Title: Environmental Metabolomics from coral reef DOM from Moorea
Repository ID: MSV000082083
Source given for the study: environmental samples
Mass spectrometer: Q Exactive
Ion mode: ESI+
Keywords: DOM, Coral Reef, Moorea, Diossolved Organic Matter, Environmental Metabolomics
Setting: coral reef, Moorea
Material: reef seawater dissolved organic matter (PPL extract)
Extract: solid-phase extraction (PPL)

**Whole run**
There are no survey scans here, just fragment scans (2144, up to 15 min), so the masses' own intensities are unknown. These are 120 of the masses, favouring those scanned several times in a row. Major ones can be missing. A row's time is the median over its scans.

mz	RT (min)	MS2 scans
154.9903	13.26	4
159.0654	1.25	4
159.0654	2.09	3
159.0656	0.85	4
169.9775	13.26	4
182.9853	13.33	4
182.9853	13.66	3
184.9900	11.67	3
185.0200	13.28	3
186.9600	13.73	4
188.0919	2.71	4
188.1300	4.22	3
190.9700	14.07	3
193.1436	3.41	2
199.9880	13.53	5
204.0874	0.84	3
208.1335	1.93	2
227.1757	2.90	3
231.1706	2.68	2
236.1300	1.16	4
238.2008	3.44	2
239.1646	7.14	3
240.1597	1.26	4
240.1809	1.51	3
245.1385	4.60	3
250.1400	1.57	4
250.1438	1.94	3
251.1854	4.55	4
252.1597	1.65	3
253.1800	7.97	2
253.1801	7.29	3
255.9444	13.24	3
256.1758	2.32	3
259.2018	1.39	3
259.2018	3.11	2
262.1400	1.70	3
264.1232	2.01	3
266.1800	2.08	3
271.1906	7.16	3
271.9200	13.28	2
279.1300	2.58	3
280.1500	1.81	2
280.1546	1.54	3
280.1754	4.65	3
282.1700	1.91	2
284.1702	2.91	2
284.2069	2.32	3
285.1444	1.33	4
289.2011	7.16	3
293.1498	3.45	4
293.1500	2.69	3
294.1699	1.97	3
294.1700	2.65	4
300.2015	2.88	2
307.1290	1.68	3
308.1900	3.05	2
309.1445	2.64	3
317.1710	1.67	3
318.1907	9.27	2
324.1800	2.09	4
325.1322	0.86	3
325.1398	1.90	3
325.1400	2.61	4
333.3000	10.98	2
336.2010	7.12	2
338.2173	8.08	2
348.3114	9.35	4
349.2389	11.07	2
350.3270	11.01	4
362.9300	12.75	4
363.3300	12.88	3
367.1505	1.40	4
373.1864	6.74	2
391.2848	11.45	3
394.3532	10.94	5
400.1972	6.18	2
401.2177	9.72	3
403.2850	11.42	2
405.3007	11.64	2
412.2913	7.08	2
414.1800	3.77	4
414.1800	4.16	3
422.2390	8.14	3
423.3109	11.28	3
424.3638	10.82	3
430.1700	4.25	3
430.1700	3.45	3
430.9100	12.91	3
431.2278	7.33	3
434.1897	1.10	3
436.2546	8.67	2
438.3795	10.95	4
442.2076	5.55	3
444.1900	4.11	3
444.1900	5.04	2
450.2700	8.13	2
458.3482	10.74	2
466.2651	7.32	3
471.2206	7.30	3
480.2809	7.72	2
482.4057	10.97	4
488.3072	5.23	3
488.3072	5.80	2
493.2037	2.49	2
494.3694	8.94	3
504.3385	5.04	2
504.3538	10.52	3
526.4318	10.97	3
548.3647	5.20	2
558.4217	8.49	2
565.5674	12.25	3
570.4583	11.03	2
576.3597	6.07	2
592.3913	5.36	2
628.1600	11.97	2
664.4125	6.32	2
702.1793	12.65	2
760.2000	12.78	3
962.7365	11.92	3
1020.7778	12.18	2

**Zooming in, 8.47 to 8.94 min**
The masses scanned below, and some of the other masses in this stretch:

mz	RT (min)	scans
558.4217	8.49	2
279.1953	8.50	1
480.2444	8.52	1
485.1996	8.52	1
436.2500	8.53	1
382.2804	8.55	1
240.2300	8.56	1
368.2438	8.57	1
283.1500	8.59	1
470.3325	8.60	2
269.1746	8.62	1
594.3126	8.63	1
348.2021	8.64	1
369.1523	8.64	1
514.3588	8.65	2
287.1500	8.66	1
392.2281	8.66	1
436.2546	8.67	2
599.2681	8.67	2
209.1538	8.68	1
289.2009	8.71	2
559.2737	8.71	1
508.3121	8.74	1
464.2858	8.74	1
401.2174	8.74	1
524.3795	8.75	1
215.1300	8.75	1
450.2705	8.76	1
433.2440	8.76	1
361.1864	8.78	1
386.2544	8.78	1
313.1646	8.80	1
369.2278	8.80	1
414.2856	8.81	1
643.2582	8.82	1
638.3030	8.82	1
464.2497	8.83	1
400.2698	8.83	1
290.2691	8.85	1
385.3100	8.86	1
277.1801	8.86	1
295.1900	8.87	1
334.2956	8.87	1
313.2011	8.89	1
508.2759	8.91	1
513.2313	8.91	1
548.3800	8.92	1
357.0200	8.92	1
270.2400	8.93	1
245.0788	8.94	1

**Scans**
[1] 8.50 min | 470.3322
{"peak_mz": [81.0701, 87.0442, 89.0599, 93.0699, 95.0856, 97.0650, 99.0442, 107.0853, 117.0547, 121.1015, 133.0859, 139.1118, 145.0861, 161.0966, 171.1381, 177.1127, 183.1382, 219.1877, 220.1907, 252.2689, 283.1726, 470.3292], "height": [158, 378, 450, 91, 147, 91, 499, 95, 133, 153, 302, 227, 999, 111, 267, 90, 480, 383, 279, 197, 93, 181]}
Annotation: Ion formula C22H48NO9+; adduct and structure open. A better scan would help confirm this.
Peaks:
81.0701: C6H9+
87.0442: C4H7O2+
89.0599: C4H9O2+
93.0699: C7H9+
95.0856: C7H11+
97.0650: C6H9O+
99.0442: C5H7O2+
107.0853: C8H11+
117.0547: C5H9O3+
121.1015: C9H13+
133.0859: C6H13O3+
139.1118: C9H15O+
145.0861: C7H13O3+
161.0966: C11H13O+
171.1381: C10H19O2+
177.1127: C8H17O4+
183.1382: C11H19O2+
220.1907: C11H26NO3+
252.2689: C17H34N+
470.3292: C22H48NO9+ (precursor)

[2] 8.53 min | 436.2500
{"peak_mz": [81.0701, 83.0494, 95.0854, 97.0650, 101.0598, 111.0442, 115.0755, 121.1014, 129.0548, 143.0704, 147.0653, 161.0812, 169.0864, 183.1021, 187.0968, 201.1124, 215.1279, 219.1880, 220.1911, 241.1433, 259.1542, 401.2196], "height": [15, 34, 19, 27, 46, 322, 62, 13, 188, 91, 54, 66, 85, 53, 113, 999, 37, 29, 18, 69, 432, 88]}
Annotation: Fragments with one fitting formula: 169.0864 C9H13O3+, 161.0812 C7H13O4+, 147.0653 C6H11O4+, 143.0704 C7H11O3+, 129.0548 C6H9O3+, 115.0755 C6H11O2+, 111.0442 C6H7O2+. Formula: undetermined. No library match.

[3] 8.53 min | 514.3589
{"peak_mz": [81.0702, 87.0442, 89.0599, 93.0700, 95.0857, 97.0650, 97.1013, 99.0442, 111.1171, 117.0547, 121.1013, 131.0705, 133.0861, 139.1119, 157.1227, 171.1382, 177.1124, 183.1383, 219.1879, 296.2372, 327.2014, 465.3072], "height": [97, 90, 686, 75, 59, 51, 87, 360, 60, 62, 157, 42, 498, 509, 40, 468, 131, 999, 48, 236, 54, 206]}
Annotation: C24H52NO10+; most likely C24H48O10 as [M+NH4]+. No structure assigned.
Chance of each structure for C24H48O10 [M+NH4]+:
COC(=O)CCCCCCCCOCCOCCOCCOCCOCCOCCOCCO (in silico) (0.10)
not listed (0.90)
Peaks:
81.0702: C6H9+
87.0442: C4H7O2+
89.0599: C4H9O2+
93.0700: C7H9+
95.0857: C7H11+
97.0650: C6H9O+
97.1013: C7H13+
99.0442: C5H7O2+
111.1171: C8H15+
117.0547: C5H9O3+
121.1013: C9H13+
131.0705: C6H11O3+
133.0861: C6H13O3+
139.1119: C9H15O+
157.1227: C9H17O2+
171.1382: C10H19O2+
177.1124: C8H17O4+
183.1383: C11H19O2+
327.2014: C14H31O8+
465.3072: C23H45O9+

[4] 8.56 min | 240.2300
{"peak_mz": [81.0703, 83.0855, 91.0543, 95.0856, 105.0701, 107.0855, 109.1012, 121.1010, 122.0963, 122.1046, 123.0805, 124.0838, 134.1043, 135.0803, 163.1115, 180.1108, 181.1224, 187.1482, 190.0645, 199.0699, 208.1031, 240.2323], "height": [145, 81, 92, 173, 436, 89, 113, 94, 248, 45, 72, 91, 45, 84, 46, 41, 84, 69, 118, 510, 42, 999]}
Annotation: Formula: undetermined. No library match.

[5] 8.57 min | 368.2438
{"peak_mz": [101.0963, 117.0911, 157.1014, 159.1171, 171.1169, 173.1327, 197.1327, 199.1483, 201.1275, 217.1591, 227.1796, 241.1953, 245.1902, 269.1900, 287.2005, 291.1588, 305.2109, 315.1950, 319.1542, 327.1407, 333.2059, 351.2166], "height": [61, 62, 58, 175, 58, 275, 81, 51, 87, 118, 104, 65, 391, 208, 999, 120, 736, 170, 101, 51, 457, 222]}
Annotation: C20H34NO5+; most likely C20H30O5 as [M+NH4]+. No structure assigned.
Peaks:
101.0963: C6H13O+
117.0911: C6H13O2+
157.1014: C12H13+
159.1171: C12H15+
171.1169: C13H15+
173.1327: C13H17+
197.1327: C15H17+
199.1483: C15H19+
201.1275: C14H17O+
217.1591: C15H21O+
227.1796: C17H23+
241.1953: C18H25+
245.1902: C17H25O+
269.1900: C19H25O+
287.2005: C19H27O2+
291.1588: C17H23O4+
305.2109: C19H29O3+ (CH5NO2 lost)
315.1950: C20H27O3+ (2 H2O + NH3 lost)
333.2059: C20H29O4+ (H2O + NH3 lost)
351.2166: C20H31O5+ (NH3 lost)

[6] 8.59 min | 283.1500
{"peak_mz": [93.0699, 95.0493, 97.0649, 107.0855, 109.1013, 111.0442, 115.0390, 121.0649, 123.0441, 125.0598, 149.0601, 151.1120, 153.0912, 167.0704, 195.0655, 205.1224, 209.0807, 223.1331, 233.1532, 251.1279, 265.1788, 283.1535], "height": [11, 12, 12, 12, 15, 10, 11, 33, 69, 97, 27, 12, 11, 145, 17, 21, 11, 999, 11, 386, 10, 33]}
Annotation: Formula: undetermined. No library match.

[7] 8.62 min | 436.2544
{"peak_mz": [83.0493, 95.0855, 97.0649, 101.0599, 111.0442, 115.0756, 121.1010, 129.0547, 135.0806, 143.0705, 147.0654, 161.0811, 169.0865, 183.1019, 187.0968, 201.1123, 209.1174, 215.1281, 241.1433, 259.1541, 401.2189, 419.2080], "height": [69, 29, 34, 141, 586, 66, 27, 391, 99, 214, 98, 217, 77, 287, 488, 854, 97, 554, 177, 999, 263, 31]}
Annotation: Likely (AA-BD)2 linear, O=C(O)CCCCC(=O)OCCCCOC(=O)CCCCC(=O)OCCCCO or a close isomer (C20H34O9, [M+NH4]+).
Peaks:
83.0493: C5H7O+
101.0599: C5H9O2+
111.0442: C6H7O2+
115.0756: C6H11O2+
129.0547: C6H9O3+
135.0806: C9H11O+
143.0705: C7H11O3+
147.0654: C6H11O4+
161.0811: C7H13O4+
169.0865: C9H13O3+
183.1019: C10H15O3+
187.0968: C9H15O4+
201.1123: C10H17O4+
209.1174: C12H17O3+
215.1281: C11H19O4+
241.1433: C13H21O4+
259.1541: C13H23O5+
401.2189: C20H33O8+ (H2O + NH3 lost)

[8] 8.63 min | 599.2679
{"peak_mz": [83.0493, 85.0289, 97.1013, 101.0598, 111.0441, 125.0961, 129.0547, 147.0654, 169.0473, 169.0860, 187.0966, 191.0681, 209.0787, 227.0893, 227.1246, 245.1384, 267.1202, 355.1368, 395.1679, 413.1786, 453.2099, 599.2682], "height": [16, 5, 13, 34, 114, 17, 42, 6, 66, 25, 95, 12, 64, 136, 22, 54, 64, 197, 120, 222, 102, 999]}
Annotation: C27H44NaO13+; most likely C27H44O13 as [M+Na]+. No structure assigned.
Peaks:
83.0493: C5H7O+
97.1013: C7H13+
101.0598: C5H9O2+
111.0441: C6H7O2+
125.0961: C8H13O+
129.0547: C6H9O3+
169.0473: C6H10NaO4+
169.0860: C9H13O3+
187.0966: C9H15O4+
191.0681: C9H12NaO3+
209.0787: C9H14NaO4+
227.0893: C9H16NaO5+
245.1384: C12H21O5+
267.1202: C12H20NaO5+
355.1368: C15H24NaO8+
395.1679: C18H28NaO8+
413.1786: C18H30NaO9+
453.2099: C21H34NaO9+
599.2682: C27H44NaO13+ (precursor)

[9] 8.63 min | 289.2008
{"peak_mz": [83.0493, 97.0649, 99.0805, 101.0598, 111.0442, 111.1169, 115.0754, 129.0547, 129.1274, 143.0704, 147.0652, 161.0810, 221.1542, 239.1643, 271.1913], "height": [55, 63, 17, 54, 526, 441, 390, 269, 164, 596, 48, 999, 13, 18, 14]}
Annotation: C15H29O5+; most likely C15H28O5 as [M+H]+. No structure assigned.
Chance of each structure for C15H28O5 [M+H]+:
O=C(O)CCCCCC(=O)OCCCCCCCCO (in silico) (0.09)
COC(=O)CCCCC(=O)OCCCCCCCCO (in silico) (0.06)
not listed (0.85)
Peaks:
83.0493: C5H7O+
97.0649: C6H9O+
101.0598: C5H9O2+
111.0442: C6H7O2+
111.1169: C8H15+
115.0754: C6H11O2+
129.0547: C6H9O3+
129.1274: C8H17O+
143.0704: C7H11O3+
147.0652: C6H11O4+
161.0810: C7H13O4+

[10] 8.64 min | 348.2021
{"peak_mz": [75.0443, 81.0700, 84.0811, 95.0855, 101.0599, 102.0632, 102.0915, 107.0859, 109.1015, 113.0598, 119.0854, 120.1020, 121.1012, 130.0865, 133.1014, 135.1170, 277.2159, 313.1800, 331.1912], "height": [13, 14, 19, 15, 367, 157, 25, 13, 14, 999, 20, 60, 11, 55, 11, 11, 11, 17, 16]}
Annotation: Tentative composition C16H30NO7+.
Peaks:
101.0599: C5H9O2+
113.0598: C6H9O2+
120.1020: C5H14NO2+
130.0865: C6H12NO2+

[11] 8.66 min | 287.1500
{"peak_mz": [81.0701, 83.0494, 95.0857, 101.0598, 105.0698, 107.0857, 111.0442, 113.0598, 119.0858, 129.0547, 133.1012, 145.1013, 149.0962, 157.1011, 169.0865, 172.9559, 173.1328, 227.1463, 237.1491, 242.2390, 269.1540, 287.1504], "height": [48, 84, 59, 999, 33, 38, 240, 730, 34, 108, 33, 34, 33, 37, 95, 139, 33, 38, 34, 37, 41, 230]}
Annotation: Tentative composition C14H23O6+.
Peaks:
81.0701: C6H9+
83.0494: C5H7O+
95.0857: C7H11+
101.0598: C5H9O2+
111.0442: C6H7O2+
113.0598: C6H9O2+
129.0547: C6H9O3+
169.0865: C9H13O3+
287.1504: C14H23O6+ (precursor)

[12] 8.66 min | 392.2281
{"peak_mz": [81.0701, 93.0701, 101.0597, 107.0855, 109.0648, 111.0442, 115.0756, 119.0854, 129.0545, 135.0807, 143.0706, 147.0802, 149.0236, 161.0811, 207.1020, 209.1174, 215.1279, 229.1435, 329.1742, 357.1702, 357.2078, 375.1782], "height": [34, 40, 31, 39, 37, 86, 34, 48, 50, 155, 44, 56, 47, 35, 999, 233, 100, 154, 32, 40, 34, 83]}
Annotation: Tentative composition C18H34NO8+. This spectrum alone may not be enough to confirm it.
Peaks:
93.0701: C7H9+
111.0442: C6H7O2+
119.0854: C9H11+
129.0545: C6H9O3+
135.0807: C9H11O+
143.0706: C7H11O3+
147.0802: C10H11O+
149.0236: C8H5O3+
207.1020: C12H15O3+
209.1174: C12H17O3+
215.1279: C11H19O4+
229.1435: C12H21O4+

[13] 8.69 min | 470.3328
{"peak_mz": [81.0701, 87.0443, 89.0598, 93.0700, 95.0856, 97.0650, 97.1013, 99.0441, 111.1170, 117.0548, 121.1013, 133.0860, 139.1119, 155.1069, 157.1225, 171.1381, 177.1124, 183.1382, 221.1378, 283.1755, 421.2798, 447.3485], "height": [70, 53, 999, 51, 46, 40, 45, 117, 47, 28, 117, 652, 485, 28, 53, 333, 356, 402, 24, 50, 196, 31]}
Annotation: C22H48NO9+; most likely C22H44O9 as [M+NH4]+. No structure assigned. Likely class: Fatty Acyls.
Peaks:
81.0701: C6H9+
87.0443: C4H7O2+
89.0598: C4H9O2+
93.0700: C7H9+
95.0856: C7H11+
97.0650: C6H9O+
97.1013: C7H13+
99.0441: C5H7O2+
111.1170: C8H15+
121.1013: C9H13+
133.0860: C6H13O3+
139.1119: C9H15O+
157.1225: C9H17O2+
171.1381: C10H19O2+
177.1124: C8H17O4+
183.1382: C11H19O2+
283.1755: C12H27O7+
421.2798: C21H41O8+

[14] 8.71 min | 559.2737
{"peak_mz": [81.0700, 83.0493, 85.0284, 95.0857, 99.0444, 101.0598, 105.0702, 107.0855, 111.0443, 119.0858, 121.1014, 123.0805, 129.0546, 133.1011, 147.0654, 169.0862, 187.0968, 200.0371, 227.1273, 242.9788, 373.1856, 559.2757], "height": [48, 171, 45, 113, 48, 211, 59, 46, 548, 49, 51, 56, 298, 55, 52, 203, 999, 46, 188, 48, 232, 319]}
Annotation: Comes out with scan 8, and together they fit one molecule, C27H44O13, as [M+Na]+ there and [M+H-H2O]+ here. From this scan alone: Fragments with one fitting formula: 147.0654 C6H11O4+, 133.1011 C10H13+, 129.0546 C6H9O3+, 123.0805 C8H11O+, 121.1014 C9H13+, 111.0443 C6H7O2+, 105.0702 C8H9+, 101.0598 C5H9O2+, 95.0857 C7H11+, 83.0493 C5H7O+. Candidate ion formulas, none certain: C27H43O12+, score 0.32; C25H44NaO12+, score 0.22. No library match.

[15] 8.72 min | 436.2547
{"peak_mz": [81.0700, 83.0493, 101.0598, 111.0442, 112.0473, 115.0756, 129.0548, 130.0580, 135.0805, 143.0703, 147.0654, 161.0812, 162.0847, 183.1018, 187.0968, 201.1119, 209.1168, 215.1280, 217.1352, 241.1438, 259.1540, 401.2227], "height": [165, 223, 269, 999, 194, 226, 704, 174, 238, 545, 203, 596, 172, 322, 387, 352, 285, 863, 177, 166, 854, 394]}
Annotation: C20H38NO9+; most likely C20H34O9 as [M+NH4]+. No structure assigned.
Peaks:
81.0700: C6H9+
83.0493: C5H7O+
101.0598: C5H9O2+
111.0442: C6H7O2+
115.0756: C6H11O2+
129.0548: C6H9O3+
135.0805: C9H11O+
143.0703: C7H11O3+
147.0654: C6H11O4+
161.0812: C7H13O4+
183.1018: C10H15O3+
187.0968: C9H15O4+
201.1119: C10H17O4+
209.1168: C12H17O3+
215.1280: C11H19O4+
241.1438: C13H21O4+
259.1540: C13H23O5+

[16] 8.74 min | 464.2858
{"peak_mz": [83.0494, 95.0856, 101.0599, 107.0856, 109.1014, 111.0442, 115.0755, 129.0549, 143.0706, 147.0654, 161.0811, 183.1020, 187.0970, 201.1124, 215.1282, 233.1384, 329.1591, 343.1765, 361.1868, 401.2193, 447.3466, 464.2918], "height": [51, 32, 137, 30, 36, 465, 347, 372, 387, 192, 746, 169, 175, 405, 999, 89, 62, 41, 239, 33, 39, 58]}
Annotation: C22H42NO9+; most likely C22H38O9 as [M+NH4]+. No structure assigned.
Peaks:
83.0494: C5H7O+
101.0599: C5H9O2+
111.0442: C6H7O2+
115.0755: C6H11O2+
129.0549: C6H9O3+
143.0706: C7H11O3+
147.0654: C6H11O4+
161.0811: C7H13O4+
183.1020: C10H15O3+
187.0970: C9H15O4+
201.1124: C10H17O4+
215.1282: C11H19O4+
233.1384: C11H21O5+
361.1868: C17H29O8+

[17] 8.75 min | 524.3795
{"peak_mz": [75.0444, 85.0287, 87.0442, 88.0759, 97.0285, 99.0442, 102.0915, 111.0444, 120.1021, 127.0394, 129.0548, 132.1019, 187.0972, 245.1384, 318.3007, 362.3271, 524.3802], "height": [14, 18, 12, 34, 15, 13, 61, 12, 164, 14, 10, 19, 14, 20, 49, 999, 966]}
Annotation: Mass differences fit C6H10O5 to 362.3271. Candidate ion formulas, none certain: C26H54NO9+, score 0.86. Assuming C26H54NO9+: peaks explained: 362.3271 C20H44NO4+, 318.3007 C18H40NO3+. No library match.

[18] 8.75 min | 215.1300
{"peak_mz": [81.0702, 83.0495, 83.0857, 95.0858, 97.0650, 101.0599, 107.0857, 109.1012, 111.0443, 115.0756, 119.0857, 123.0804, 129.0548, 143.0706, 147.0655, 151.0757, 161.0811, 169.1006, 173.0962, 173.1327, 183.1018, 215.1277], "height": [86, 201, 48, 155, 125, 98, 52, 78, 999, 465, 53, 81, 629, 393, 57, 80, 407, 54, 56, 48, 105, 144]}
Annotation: C11H19O4+; most likely C11H18O4 as [M+H]+. No structure assigned.
Peaks:
81.0702: C6H9+
83.0495: C5H7O+
83.0857: C6H11+
95.0858: C7H11+
97.0650: C6H9O+
101.0599: C5H9O2+
107.0857: C8H11+
109.1012: C8H13+
111.0443: C6H7O2+
115.0756: C6H11O2+
119.0857: C9H11+
123.0804: C8H11O+ (C3H8O3 lost)
129.0548: C6H9O3+ (C5H10O lost)
143.0706: C7H11O3+ (C4H8O lost)
147.0655: C6H11O4+ (C5H8 lost)
151.0757: C9H11O2+
161.0811: C7H13O4+ (C4H6 lost)
183.1018: C10H15O3+ (CH4O lost)
215.1277: C11H19O4+ (precursor)

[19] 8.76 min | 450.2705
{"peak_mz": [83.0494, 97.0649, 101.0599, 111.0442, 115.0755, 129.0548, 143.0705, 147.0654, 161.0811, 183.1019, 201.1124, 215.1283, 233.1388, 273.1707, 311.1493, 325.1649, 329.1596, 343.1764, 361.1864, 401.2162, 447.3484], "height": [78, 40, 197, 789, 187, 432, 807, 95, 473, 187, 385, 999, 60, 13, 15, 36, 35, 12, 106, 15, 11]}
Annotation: C21H40NO9+; most likely C21H36O9 as [M+NH4]+. No structure assigned.
Peaks:
83.0494: C5H7O+
97.0649: C6H9O+
101.0599: C5H9O2+
111.0442: C6H7O2+
115.0755: C6H11O2+
129.0548: C6H9O3+
143.0705: C7H11O3+
147.0654: C6H11O4+
161.0811: C7H13O4+
183.1019: C10H15O3+
201.1124: C10H17O4+
215.1283: C11H19O4+
233.1388: C11H21O5+
361.1864: C17H29O8+ (C4H11NO lost)

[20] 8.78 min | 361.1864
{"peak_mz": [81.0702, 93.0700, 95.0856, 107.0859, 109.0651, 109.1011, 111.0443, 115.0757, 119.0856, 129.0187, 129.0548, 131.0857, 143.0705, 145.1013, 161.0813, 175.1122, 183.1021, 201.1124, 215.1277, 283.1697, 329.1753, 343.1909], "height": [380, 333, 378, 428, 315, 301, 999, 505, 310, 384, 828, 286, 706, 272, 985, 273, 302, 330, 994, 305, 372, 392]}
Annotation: Tentative composition C17H29O8+. May be an in-source fragment.
Peaks:
81.0702: C6H9+
93.0700: C7H9+
95.0856: C7H11+
107.0859: C8H11+
109.0651: C7H9O+
109.1011: C8H13+
111.0443: C6H7O2+
115.0757: C6H11O2+
119.0856: C9H11+
129.0187: C5H5O4+
129.0548: C6H9O3+
131.0857: C10H11+
143.0705: C7H11O3+
145.1013: C11H13+
161.0813: C7H13O4+
175.1122: C12H15O+
183.1021: C10H15O3+
201.1124: C10H17O4+
215.1277: C11H19O4+

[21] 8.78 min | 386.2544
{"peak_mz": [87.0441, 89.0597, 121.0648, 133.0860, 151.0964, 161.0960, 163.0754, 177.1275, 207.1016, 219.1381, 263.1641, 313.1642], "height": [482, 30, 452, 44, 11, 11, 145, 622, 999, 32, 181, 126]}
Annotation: [M+NH4]+ of C20H32O6, probably Cc1cc(CCC(=O)OCCOCCOCCO)cc(C(C)(C)C)c1O.
Chance of each structure for C20H32O6 [M+NH4]+:
Cc1cc(CCC(=O)OCCOCCOCCO)cc(C(C)(C)C)c1O (0.80)
not listed (0.20)
Peaks:
87.0441: C4H7O2+
121.0648: C8H9O+
133.0860: C6H13O3+ (*CCOCCOCCO)
163.0754: C10H11O2+
177.1275: C12H17O+ (*Cc1cc(C)c(O)c(C(C)(C)C)c1)
207.1016: C12H15O3+
313.1642: C16H25O6+ (*c1cc(CCC(=O)OCCOCCOCCO)cc(C)c1O)

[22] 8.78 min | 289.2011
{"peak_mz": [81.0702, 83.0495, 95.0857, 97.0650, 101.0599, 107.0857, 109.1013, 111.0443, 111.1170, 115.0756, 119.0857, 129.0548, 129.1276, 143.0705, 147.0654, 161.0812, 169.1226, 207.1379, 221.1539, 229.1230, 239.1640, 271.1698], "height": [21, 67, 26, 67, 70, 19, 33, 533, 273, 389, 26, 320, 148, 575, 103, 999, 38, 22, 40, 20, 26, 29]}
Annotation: C15H29O5+; most likely C15H28O5 as [M+H]+. No structure assigned.
Chance of each structure for C15H28O5 [M+H]+:
O=C(O)CCCCCC(=O)OCCCCCCCCO (in silico) (0.09)
COC(=O)CCCCC(=O)OCCCCCCCCO (in silico) (0.06)
not listed (0.85)
Peaks:
83.0495: C5H7O+
97.0650: C6H9O+
101.0599: C5H9O2+
111.0443: C6H7O2+
111.1170: C8H15+
115.0756: C6H11O2+
129.0548: C6H9O3+
129.1276: C8H17O+
143.0705: C7H11O3+
147.0654: C6H11O4+
161.0812: C7H13O4+

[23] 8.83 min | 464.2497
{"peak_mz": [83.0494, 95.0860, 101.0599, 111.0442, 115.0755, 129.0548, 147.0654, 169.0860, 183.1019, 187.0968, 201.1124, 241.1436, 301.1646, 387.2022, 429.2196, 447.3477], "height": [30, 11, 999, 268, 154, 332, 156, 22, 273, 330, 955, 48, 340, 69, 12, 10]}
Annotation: C21H38NO10+; most likely C21H34O10 as [M+NH4]+. No structure assigned.
Peaks:
101.0599: C5H9O2+
111.0442: C6H7O2+
115.0755: C6H11O2+
129.0548: C6H9O3+
147.0654: C6H11O4+
183.1019: C10H15O3+
187.0968: C9H15O4+
201.1124: C10H17O4+
241.1436: C13H21O4+
301.1646: C15H25O6+
387.2022: C19H31O8+ (C2H7NO2 lost)

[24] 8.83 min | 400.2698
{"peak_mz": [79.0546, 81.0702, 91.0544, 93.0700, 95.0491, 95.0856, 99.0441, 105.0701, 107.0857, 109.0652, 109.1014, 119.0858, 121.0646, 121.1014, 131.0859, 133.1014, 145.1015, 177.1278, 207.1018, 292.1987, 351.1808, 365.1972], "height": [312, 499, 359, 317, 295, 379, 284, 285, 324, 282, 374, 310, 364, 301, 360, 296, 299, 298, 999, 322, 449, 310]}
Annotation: C21H38NO6+; most likely C21H34O6 as [M+NH4]+. No structure assigned.
Peaks:
79.0546: C6H7+
81.0702: C6H9+
91.0544: C7H7+
93.0700: C7H9+
95.0491: C6H7O+
95.0856: C7H11+
99.0441: C5H7O2+
105.0701: C8H9+
107.0857: C8H11+
109.0652: C7H9O+
109.1014: C8H13+
119.0858: C9H11+
121.0646: C8H9O+
121.1014: C9H13+
131.0859: C10H11+
133.1014: C10H13+
145.1015: C11H13+
177.1278: C12H17O+
207.1018: C12H15O3+

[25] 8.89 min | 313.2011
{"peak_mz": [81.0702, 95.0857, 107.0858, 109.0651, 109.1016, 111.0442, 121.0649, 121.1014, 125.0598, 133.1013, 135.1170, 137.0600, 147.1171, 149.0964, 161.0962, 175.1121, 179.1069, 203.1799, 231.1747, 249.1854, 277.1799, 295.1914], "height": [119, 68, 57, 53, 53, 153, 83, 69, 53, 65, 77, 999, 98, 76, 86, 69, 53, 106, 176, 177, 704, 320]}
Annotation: Ion formula C17H29O5+; adduct and structure open.
Peaks:
81.0702: C6H9+
95.0857: C7H11+
107.0858: C8H11+
109.0651: C7H9O+
109.1016: C8H13+
111.0442: C6H7O2+
121.0649: C8H9O+
121.1014: C9H13+
125.0598: C7H9O2+
133.1013: C10H13+
135.1170: C10H15+
137.0600: C8H9O2+
147.1171: C11H15+
149.0964: C10H13O+
161.0962: C11H13O+
179.1069: C11H15O2+
203.1799: C15H23+
231.1747: C16H23O+
249.1854: C16H25O2+ (CH2O2 + H2O lost)
277.1799: C17H25O3+ (2 H2O lost)
295.1914: C17H27O4+ (H2O lost)

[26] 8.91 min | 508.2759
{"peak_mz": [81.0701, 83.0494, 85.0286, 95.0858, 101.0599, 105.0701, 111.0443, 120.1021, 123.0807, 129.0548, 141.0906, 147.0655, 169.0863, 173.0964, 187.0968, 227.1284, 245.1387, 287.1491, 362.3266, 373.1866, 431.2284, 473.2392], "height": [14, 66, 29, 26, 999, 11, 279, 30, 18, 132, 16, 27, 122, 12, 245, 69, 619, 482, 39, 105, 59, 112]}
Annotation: C23H42NO11+; most likely C23H38O11 as [M+NH4]+. No structure assigned.
Peaks:
83.0494: C5H7O+
101.0599: C5H9O2+
111.0443: C6H7O2+
129.0548: C6H9O3+
169.0863: C9H13O3+
187.0968: C9H15O4+
227.1284: C12H19O4+
245.1387: C12H21O5+
287.1491: C14H23O6+
373.1866: C18H29O8+
431.2284: C21H35O9+ (C2H7NO2 lost)
473.2392: C23H37O10+ (H2O + NH3 lost)

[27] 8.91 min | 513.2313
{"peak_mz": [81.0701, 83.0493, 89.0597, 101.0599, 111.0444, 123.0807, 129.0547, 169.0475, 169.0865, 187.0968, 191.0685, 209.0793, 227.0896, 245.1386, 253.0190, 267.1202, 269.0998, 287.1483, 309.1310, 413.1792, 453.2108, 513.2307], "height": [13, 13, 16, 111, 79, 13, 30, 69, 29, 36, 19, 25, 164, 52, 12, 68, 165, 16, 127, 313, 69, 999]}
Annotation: Appears at about the same time as scan 26, and together they fit one molecule, C23H38O11, as [M+NH4]+ there and [M+Na]+ here. So this ion is probably C23H38NaO11+.
Peaks:
81.0701: C6H9+
83.0493: C5H7O+
89.0597: C4H9O2+
101.0599: C5H9O2+
111.0444: C6H7O2+
123.0807: C8H11O+
129.0547: C6H9O3+
169.0475: C6H10NaO4+
169.0865: C9H13O3+
187.0968: C9H15O4+
191.0685: C9H12NaO3+
209.0793: C9H14NaO4+
227.0896: C9H16NaO5+
245.1386: C12H21O5+
267.1202: C12H20NaO5+
269.0998: C11H18NaO6+
287.1483: C14H23O6+
309.1310: C14H22NaO6+
413.1792: C18H30NaO9+
453.2108: C21H34NaO9+ (C2H4O2 lost)
513.2307: C23H38NaO11+ (precursor)

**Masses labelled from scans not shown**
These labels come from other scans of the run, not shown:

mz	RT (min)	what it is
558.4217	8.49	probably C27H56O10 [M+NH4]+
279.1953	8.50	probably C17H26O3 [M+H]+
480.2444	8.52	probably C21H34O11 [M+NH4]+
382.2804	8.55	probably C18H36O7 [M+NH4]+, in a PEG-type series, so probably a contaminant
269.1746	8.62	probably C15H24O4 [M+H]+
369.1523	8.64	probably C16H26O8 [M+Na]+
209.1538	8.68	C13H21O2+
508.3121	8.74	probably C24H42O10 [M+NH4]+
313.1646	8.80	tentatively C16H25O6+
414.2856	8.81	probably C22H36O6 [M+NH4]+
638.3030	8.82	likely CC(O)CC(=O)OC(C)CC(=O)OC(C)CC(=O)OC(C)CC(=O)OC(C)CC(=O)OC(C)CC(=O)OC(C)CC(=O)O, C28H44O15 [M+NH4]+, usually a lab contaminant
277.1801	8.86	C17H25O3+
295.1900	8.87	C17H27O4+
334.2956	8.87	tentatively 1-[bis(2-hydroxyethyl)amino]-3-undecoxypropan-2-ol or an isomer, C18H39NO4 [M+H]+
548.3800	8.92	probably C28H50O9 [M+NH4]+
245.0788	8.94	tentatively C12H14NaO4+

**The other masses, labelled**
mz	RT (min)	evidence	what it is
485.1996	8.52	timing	probably [M+Na]+ of the molecule that gives 480.2444 (C21H34O11)
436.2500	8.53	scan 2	unlabelled
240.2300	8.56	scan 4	unlabelled
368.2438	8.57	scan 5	probably C20H30O5 [M+NH4]+
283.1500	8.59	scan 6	unlabelled
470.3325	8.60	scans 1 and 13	probably C22H44O9 [M+NH4]+, in a PEG-type series, so probably a contaminant
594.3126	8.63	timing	probably [M+NH4]+ of the molecule that gives 599.2681 (C27H44O13)
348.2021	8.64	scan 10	tentatively C16H30NO7+
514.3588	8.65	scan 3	probably C24H48O10 [M+NH4]+, in a PEG-type series, so probably a contaminant
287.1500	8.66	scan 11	tentatively C14H23O6+
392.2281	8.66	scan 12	tentatively C18H34NO8+
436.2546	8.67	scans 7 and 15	likely (AA-BD)2 linear or an isomer, C20H34O9 [M+NH4]+, usually a lab contaminant
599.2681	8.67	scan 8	probably C27H44O13 [M+Na]+
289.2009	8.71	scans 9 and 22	probably C15H28O5 [M+H]+
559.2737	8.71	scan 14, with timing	probably [M+H-H2O]+ of the molecule that gives 599.2681 (C27H44O13)
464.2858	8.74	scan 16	probably C22H38O9 [M+NH4]+
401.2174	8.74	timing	probably [M+H-H2O]+ of the molecule that gives 436.2546 (likely (AA-BD)2 linear or an isomer), usually a lab contaminant
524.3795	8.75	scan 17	unlabelled
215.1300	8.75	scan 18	probably C11H18O4 [M+H]+
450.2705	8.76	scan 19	probably C21H36O9 [M+NH4]+
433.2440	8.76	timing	probably [M+H]+ of the molecule that gives 450.2705 (C21H36O9)
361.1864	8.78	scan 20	tentatively C17H29O8+
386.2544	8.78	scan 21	likely Cc1cc(CCC(=O)OCCOCCOCCO)cc(C(C)(C)C)c1O, C20H32O6 [M+NH4]+, usually a lab contaminant
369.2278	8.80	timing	probably [M+H]+ of the molecule that gives 386.2544 (likely Cc1cc(CCC(=O)OCCOCCOCCO)cc(C(C)(C)C)c1O), usually a lab contaminant
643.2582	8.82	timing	probably [M+Na]+ of the molecule that gives 638.3030 (C28H44O15), usually a lab contaminant
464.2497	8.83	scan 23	probably C21H34O10 [M+NH4]+
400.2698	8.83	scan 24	probably C21H34O6 [M+NH4]+
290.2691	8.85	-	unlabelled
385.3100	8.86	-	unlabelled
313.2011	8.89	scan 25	C17H29O5+
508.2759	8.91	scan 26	probably C23H38O11 [M+NH4]+
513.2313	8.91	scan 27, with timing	probably [M+Na]+ of the molecule that gives 508.2759 (C23H38O11)
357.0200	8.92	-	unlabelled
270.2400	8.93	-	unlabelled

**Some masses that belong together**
- At 8.52 min, 2 masses probably come from one molecule, C21H34O11: 480.2444 [M+NH4]+ and 485.1996 [M+Na]+.
- At 8.67 min, 2 masses probably come from one molecule, likely (AA-BD)2 linear or an isomer (C20H34O9), usually a lab contaminant: 436.2546 [M+NH4]+ and 401.2174 [M+H-H2O]+.
- At 8.67 min, 3 masses probably come from one molecule, C27H44O13: 599.2681 [M+Na]+, 594.3126 [M+NH4]+ and 559.2737 [M+H-H2O]+.
- At 8.76 min, 2 masses probably come from one molecule, C21H36O9: 450.2705 [M+NH4]+ and 433.2440 [M+H]+.
- At 8.78 min, 2 masses probably come from one molecule, likely Cc1cc(CCC(=O)OCCOCCOCCO)cc(C(C)(C)C)c1O (C20H32O6), usually a lab contaminant: 386.2544 [M+NH4]+ and 369.2278 [M+H]+.
- At 8.82 min, 2 masses probably come from one molecule, likely CC(O)CC(=O)OC(C)CC(=O)OC(C)CC(=O)OC(C)CC(=O)OC(C)CC(=O)OC(C)CC(=O)OC(C)CC(=O)O (C28H44O15), usually a lab contaminant: 638.3030 [M+NH4]+ and 643.2582 [M+Na]+.
- At 8.91 min, 2 masses probably come from one molecule, C23H38O11: 508.2759 [M+NH4]+ and 513.2313 [M+Na]+.